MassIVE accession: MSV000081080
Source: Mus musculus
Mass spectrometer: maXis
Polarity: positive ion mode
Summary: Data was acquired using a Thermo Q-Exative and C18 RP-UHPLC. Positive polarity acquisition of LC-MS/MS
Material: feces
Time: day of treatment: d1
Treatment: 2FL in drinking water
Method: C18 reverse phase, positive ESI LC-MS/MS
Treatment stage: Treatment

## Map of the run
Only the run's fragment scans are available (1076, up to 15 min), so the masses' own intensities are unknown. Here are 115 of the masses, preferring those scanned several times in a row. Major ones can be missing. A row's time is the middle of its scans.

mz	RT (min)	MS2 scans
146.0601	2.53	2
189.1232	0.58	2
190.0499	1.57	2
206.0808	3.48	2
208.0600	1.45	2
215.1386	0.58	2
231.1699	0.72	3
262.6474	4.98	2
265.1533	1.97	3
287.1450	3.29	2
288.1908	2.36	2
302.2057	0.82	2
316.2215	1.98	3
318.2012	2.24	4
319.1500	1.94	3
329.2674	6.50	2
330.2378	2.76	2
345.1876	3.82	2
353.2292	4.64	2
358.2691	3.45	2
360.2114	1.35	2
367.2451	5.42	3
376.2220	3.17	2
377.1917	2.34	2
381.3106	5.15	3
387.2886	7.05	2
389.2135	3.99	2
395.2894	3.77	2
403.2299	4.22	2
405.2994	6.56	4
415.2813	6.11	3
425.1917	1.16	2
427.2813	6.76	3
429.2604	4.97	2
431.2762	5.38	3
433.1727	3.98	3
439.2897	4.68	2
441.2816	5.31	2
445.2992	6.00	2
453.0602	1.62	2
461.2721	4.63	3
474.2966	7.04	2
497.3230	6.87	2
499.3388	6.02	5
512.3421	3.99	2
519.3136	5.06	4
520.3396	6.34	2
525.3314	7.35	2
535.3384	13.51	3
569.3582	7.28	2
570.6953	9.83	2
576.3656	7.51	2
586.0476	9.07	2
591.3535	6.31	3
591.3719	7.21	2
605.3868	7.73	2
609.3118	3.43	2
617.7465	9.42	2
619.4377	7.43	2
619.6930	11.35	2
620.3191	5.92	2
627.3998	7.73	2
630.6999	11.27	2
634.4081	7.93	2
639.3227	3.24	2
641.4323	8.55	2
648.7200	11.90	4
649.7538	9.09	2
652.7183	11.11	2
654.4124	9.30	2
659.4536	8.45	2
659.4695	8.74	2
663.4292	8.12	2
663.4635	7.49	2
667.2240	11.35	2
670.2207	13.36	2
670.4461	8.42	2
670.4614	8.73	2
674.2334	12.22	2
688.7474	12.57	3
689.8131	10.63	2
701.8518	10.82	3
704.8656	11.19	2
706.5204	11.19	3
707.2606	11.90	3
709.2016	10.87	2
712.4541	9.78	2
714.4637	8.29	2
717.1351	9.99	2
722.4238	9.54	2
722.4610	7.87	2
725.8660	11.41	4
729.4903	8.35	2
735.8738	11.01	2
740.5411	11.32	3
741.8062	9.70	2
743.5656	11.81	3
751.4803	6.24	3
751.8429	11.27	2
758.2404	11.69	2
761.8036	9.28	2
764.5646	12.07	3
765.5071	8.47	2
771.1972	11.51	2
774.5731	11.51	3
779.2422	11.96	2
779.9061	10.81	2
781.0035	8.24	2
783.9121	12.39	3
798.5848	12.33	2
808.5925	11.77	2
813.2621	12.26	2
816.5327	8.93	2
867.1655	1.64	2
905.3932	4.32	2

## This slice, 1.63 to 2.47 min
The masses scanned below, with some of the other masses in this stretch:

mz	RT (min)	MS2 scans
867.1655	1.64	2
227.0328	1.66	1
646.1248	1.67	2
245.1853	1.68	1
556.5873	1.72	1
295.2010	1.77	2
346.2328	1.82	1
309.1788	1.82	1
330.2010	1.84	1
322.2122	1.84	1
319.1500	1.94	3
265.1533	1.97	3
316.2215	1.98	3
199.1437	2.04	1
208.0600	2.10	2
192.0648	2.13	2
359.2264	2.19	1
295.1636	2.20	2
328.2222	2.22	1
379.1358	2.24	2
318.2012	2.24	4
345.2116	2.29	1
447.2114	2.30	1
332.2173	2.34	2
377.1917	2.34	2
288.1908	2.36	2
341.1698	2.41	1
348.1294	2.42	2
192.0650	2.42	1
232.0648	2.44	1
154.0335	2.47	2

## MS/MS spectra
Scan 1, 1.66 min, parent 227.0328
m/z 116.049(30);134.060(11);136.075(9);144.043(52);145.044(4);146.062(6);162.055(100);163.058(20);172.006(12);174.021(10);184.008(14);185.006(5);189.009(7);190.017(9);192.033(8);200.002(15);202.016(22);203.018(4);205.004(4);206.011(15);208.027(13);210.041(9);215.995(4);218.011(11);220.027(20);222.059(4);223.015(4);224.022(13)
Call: Ranked ion formulas (unconfirmed): C8H8ClN4O2+, score 0.15.

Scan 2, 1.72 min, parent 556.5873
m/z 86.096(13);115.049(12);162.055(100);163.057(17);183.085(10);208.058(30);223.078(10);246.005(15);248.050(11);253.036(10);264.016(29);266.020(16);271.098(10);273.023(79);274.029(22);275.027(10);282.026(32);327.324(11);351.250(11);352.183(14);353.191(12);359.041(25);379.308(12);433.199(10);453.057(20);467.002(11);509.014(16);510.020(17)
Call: By mass alone: 115.049 C4H7N2O2+, 86.096 C5H12N+.

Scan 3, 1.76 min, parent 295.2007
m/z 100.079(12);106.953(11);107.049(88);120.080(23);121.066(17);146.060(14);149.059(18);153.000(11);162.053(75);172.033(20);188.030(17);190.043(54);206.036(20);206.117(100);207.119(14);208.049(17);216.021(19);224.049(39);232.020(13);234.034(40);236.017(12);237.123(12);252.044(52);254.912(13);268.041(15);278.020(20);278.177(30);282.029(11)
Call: Tentative composition C16H27N2O3+. Much of the strong signal is not assigned to this ion.

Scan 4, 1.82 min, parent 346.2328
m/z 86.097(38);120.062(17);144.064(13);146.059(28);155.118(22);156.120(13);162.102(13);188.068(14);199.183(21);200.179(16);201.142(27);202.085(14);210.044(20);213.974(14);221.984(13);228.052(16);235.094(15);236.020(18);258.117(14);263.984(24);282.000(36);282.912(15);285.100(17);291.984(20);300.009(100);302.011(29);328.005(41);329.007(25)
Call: By mass alone: 86.097 C5H12N+.

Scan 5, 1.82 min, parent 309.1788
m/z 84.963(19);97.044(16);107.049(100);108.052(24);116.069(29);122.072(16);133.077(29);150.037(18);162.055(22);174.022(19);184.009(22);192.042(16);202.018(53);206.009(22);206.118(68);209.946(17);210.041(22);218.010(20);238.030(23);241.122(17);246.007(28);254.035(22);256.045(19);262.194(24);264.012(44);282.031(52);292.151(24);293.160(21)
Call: Tentative composition C16H25N2O4+. This scan alone may not settle the call. Much of the strong signal is not assigned to this ion.

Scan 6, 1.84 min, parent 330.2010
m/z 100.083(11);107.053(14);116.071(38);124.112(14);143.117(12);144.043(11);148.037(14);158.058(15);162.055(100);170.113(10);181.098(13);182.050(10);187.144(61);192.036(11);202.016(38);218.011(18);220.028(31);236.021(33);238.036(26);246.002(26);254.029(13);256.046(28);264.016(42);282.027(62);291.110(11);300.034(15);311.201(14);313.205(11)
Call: By mass alone: 124.112 C8H14N+, 116.071 C5H10NO2+.

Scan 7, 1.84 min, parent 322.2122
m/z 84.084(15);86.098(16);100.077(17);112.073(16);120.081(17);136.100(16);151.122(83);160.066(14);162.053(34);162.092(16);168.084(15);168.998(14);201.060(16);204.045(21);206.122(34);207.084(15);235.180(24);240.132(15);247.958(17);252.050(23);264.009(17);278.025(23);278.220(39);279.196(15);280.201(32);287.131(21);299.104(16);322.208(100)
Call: Neutral losses: C2H2O to 280.201. By mass alone: 120.081 C8H10N+.

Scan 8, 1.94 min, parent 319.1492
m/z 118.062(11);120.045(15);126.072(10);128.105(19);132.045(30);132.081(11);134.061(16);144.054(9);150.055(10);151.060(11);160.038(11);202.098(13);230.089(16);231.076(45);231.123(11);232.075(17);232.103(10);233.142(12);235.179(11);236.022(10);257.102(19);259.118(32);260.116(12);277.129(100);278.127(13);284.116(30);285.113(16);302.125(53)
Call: Tentative composition C14H19N6O3+. This scan alone may not settle the call. Estimated probability 0.71.
Peaks:
- 302.125 C14H16N5O3+ (NH3 lost)
- 284.116 C14H14N5O2+ (H2O + NH3 lost)
- 277.129 C13H17N4O3+ (CH2N2 lost)
- 259.118 C13H15N4O2+ (CH4N2O lost)
- 257.102 C13H13N4O2+ (CH6N2O lost)
- 231.123 C12H15N4O+ (C2H4N2O2 lost)
- 231.076 C12H11N2O3+ (C2H8N4 lost)
- 202.098 C11H12N3O+ (C3H7N3O2 lost)
- 160.038 C9H6NO2+ (C5H13N5O lost)
- 150.055 C8H8NO2+ (C6H11N5O lost)
- 134.061 C8H8NO+ (C6H11N5O2 lost)
- 132.081 C9H10N+ (C5H9N5O3 lost)
- 132.045 C8H6NO+ (C6H13N5O2 lost)
- 120.045 C7H6NO+ (C7H13N5O2 lost)

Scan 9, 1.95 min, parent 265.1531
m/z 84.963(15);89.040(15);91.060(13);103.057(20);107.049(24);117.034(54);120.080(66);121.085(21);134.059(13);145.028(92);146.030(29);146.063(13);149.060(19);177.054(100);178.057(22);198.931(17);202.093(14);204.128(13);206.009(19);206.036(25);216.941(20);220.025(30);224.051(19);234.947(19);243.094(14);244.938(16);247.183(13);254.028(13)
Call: The ion is C14H21N2O3+. This scan alone may not settle the call.

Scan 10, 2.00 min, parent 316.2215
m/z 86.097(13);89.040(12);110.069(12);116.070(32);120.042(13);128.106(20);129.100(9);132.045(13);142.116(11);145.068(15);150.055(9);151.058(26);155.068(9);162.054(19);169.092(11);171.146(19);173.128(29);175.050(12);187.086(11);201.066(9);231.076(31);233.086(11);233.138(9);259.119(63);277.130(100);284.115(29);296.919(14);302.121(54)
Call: By mass alone: 116.070 C5H10NO2+, 86.097 C5H12N+.

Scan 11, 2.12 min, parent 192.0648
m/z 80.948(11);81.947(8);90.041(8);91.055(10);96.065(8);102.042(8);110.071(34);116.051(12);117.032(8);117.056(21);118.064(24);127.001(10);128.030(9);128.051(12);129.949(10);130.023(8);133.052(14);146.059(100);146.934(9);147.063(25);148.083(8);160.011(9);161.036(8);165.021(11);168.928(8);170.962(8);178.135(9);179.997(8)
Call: C10H10NO3+; most likely C10H9NO3 as [M+H]+. No structure assigned. Estimated probability 0.71.
Peaks:
- 146.059 C9H8NO+ (CH2O2 lost)
- 128.051 C9H6N+ (CH2O2 + H2O lost)
- 91.055 C7H7+ (C3H3NO3 lost)

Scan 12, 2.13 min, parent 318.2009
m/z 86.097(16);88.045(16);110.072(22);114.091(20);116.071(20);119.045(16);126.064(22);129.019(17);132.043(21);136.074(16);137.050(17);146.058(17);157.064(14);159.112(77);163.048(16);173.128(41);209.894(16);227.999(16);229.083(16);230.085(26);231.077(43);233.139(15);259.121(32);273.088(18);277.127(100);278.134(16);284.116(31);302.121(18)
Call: Tentative composition C14H28N3O5+. This scan alone may not settle the call. Much of the strong signal is not assigned to this ion.

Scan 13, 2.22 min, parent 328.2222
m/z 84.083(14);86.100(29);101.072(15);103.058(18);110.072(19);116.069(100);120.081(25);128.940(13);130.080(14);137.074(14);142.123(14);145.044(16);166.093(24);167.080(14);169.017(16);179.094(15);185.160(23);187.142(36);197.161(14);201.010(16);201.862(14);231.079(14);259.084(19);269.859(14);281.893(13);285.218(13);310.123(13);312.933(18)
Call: Tentative composition C16H30N3O4+. This scan alone may not settle the call. Much of the strong signal is not assigned to this ion.

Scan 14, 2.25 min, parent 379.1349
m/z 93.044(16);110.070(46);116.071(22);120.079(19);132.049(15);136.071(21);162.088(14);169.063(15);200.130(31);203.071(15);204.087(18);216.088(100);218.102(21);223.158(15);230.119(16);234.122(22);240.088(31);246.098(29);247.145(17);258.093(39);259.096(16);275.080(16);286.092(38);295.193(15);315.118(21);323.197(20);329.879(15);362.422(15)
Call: Neutral losses: CH2O2 + H2O to 315.118. By mass alone: 116.071 C5H10NO2+.

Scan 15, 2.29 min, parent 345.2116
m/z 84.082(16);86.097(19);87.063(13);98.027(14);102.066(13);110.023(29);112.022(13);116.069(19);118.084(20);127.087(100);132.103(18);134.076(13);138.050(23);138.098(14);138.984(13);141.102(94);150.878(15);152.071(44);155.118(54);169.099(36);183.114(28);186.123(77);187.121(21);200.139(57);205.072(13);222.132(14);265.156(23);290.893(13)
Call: C15H29N4O5+; most likely C15H28N4O5 as [M+H]+. No structure assigned. This scan alone may not settle the call. Estimated probability 0.85.
Ranked candidates for C15H28N4O5 [M+H]+:
- Asn-Val-Leu, CC(C)CC(NC(=O)C(NC(=O)C(N)CC(N)=O)C(C)C)C(=O)O (0.15)
- Asn-Val-Ile, CCC(C)C(NC(=O)C(NC(=O)C(N)CC(N)=O)C(C)C)C(=O)O (0.04)
- other (0.81)
Peaks:
- 265.156 C14H21N2O3+
- 200.139 C9H18N3O2+ (C6H11NO3 lost)
- 186.123 C8H16N3O2+ (C7H13NO3 lost)
- 155.118 C8H15N2O+ (C7H14N2O4 lost)
- 152.071 C8H10NO2+ (C7H19N3O3 lost)
- 141.102 C7H13N2O+
- 132.103 C6H14NO2+
- 127.087 C6H11N2O+
- 110.023 C5H4NO2+
- 102.066 C3H8N3O+
- 86.097 C5H12N+
- 84.082 C5H10N+

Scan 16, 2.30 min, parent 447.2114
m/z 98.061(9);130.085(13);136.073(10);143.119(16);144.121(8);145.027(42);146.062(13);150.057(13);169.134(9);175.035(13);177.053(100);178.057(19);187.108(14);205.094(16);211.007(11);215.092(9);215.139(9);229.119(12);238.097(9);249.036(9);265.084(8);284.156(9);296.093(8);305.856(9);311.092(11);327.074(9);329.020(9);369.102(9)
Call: By mass alone: 143.119 C7H15N2O+, 98.061 C5H8NO+.

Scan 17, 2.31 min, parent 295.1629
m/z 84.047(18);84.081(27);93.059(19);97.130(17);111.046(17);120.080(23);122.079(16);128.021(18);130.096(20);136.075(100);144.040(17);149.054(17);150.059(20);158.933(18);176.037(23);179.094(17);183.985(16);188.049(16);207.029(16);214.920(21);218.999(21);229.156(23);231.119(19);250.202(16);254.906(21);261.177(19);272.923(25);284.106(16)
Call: Tentative composition C15H23N2O4+. This scan alone may not settle the call. Much of the strong signal is not assigned to this ion.

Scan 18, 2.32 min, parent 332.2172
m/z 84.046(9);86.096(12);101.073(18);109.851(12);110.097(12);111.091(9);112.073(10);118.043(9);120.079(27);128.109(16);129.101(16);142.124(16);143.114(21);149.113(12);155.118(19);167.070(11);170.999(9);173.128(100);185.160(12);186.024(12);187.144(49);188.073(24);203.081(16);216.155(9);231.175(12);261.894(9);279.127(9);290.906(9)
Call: C15H30N3O5+; most likely C15H29N3O5 as [M+H]+. No structure assigned. This scan alone may not settle the call. Estimated probability 0.91.
Ranked candidates for C15H29N3O5 [M+H]+:
- Thr-Val-Ile, CCC(C)C(NC(=O)C(NC(=O)C(N)C(C)O)C(C)C)C(=O)O (0.17)
- Thr-Val-Leu, CC(C)CC(NC(=O)C(NC(=O)C(N)C(C)O)C(C)C)C(=O)O (0.16)
- other (0.67)
Peaks:
- 187.144 C9H19N2O2+ (C6H11NO3 lost)
- 173.128 C8H17N2O2+ (C7H13NO3 lost)
- 167.070 C9H11O3+
- 155.118 C8H15N2O+ (C7H15NO4 lost)
- 142.124 C8H16NO+ (C7H14N2O4 lost)
- 111.091 C6H11N2+
- 110.097 C7H12N+
- 86.096 C5H12N+
- 84.046 C4H6NO+

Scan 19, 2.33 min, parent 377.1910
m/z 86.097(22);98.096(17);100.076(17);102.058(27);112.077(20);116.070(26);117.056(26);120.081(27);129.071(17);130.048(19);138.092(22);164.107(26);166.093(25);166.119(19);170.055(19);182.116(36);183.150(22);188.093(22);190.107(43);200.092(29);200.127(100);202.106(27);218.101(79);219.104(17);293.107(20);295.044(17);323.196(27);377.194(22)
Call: Tentative composition C16H29N2O8+. The call may need more than this one scan. Estimated probability 0.56.
Peaks:
- 377.194 C16H29N2O8+ precursor
- 218.101 C9H16NO5+ (C7H13NO3 lost)
- 202.106 C9H16NO4+ (C7H13NO4 lost)
- 200.127 C10H18NO3+ (C6H11NO5 lost)
- 200.092 C9H14NO4+ (C7H15NO4 lost)
- 190.107 C8H16NO4+ (C8H13NO4 lost)
- 188.093 C8H14NO4+ (C8H15NO4 lost)
- 183.150 C10H19N2O+ (C6H10O7 lost)
- 164.107 C10H14NO+
- 138.092 C8H12NO+
- 129.071 C10H9+
- 120.081 C8H10N+
- 117.056 C5H9O3+
- 116.070 C5H10NO2+
- 100.076 C5H10NO+
- 98.096 C6H12N+
- 86.097 C5H12N+

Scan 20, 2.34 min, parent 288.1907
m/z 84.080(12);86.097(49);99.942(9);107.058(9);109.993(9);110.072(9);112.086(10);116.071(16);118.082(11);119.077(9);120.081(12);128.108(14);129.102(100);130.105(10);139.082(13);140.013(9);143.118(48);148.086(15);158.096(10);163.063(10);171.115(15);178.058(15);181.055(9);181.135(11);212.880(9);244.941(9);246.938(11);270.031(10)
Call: C13H26N3O4+; most likely C13H25N3O4 as [M+H]+. No structure assigned. This scan alone may not settle the call. Estimated probability 0.86.
Ranked candidates for C13H25N3O4 [M+H]+:
- Gly-Val-Ile, CCC(C)C(NC(=O)C(NC(=O)CN)C(C)C)C(=O)O (0.12)
- Val-Gly-Ile, CCC(C)C(NC(=O)CNC(=O)C(N)C(C)C)C(=O)O (0.11)
- Gly-Ile-Val, CCC(C)C(NC(=O)CN)C(=O)NC(C(=O)O)C(C)C (0.07)
- Gly-Val-Leu, CC(C)CC(NC(=O)C(NC(=O)CN)C(C)C)C(=O)O (0.04)
- other (0.66)
Peaks:
- 158.096 C11H12N+
- 148.086 C8H10N3+
- 143.118 C7H15N2O+ (C6H11NO3 lost)
- 129.102 C6H13N2O+ (C7H13NO3 lost)
- 120.081 C8H10N+
- 116.071 C5H10NO2+ (C8H16N2O2 lost)
- 112.086 C5H10N3+ (C8H16O4 lost)
- 110.072 C5H8N3+ (C8H18O4 lost)
- 86.097 C5H12N+
- 84.080 C5H10N+

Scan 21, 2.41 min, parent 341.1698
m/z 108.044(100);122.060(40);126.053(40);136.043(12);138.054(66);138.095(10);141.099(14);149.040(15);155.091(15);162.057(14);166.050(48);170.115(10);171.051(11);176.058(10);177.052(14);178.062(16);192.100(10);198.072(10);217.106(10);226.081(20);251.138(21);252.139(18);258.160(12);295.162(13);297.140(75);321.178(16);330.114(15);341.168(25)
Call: Neutral losses: CH2O2 to 295.162.

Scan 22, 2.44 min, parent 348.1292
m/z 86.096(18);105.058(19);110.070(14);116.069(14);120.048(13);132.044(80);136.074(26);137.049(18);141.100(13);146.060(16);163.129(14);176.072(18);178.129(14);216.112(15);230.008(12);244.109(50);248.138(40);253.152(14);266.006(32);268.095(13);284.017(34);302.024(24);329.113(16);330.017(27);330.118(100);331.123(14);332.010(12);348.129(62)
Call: Neutral losses: H2O to 330.118. By mass alone: 86.096 C5H12N+.

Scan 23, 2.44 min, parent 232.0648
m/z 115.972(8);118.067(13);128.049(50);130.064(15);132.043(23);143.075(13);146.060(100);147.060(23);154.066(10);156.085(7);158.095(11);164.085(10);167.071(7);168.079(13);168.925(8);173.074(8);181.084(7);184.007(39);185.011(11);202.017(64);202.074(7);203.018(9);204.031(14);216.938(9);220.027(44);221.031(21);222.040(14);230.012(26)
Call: Reads as calcium adduct ion (CaC11H14NO2+). Estimated probability 0.56.

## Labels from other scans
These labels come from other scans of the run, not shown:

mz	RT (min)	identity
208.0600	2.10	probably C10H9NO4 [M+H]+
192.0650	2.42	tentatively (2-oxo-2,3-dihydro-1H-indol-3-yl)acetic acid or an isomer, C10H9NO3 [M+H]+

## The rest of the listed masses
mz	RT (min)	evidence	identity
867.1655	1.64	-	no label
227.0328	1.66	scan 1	no label
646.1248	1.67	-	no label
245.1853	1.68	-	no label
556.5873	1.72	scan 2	no label
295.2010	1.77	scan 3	tentatively C16H27N2O3+ (the spectrum may be mixed)
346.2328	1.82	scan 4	no label
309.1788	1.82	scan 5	tentatively C16H25N2O4+ (the spectrum may be mixed)
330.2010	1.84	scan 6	no label
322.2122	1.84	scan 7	no label
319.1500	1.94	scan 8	tentatively C14H19N6O3+
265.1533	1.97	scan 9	probably C14H21N2O3+
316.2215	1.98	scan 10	no label
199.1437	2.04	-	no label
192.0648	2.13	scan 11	probably C10H9NO3 [M+H]+
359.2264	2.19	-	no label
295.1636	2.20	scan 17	tentatively C15H23N2O4+ (the spectrum may be mixed)
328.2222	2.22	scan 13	tentatively C16H30N3O4+ (the spectrum may be mixed)
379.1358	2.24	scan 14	no label
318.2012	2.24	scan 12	tentatively C14H28N3O5+ (the spectrum may be mixed)
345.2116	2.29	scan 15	probably C15H28N4O5 [M+H]+
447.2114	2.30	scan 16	no label
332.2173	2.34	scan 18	probably C15H29N3O5 [M+H]+
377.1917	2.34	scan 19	tentatively C16H29N2O8+
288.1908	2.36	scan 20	probably C13H25N3O4 [M+H]+
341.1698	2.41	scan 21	no label
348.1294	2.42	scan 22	no label
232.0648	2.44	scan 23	probably a calcium adduct ion
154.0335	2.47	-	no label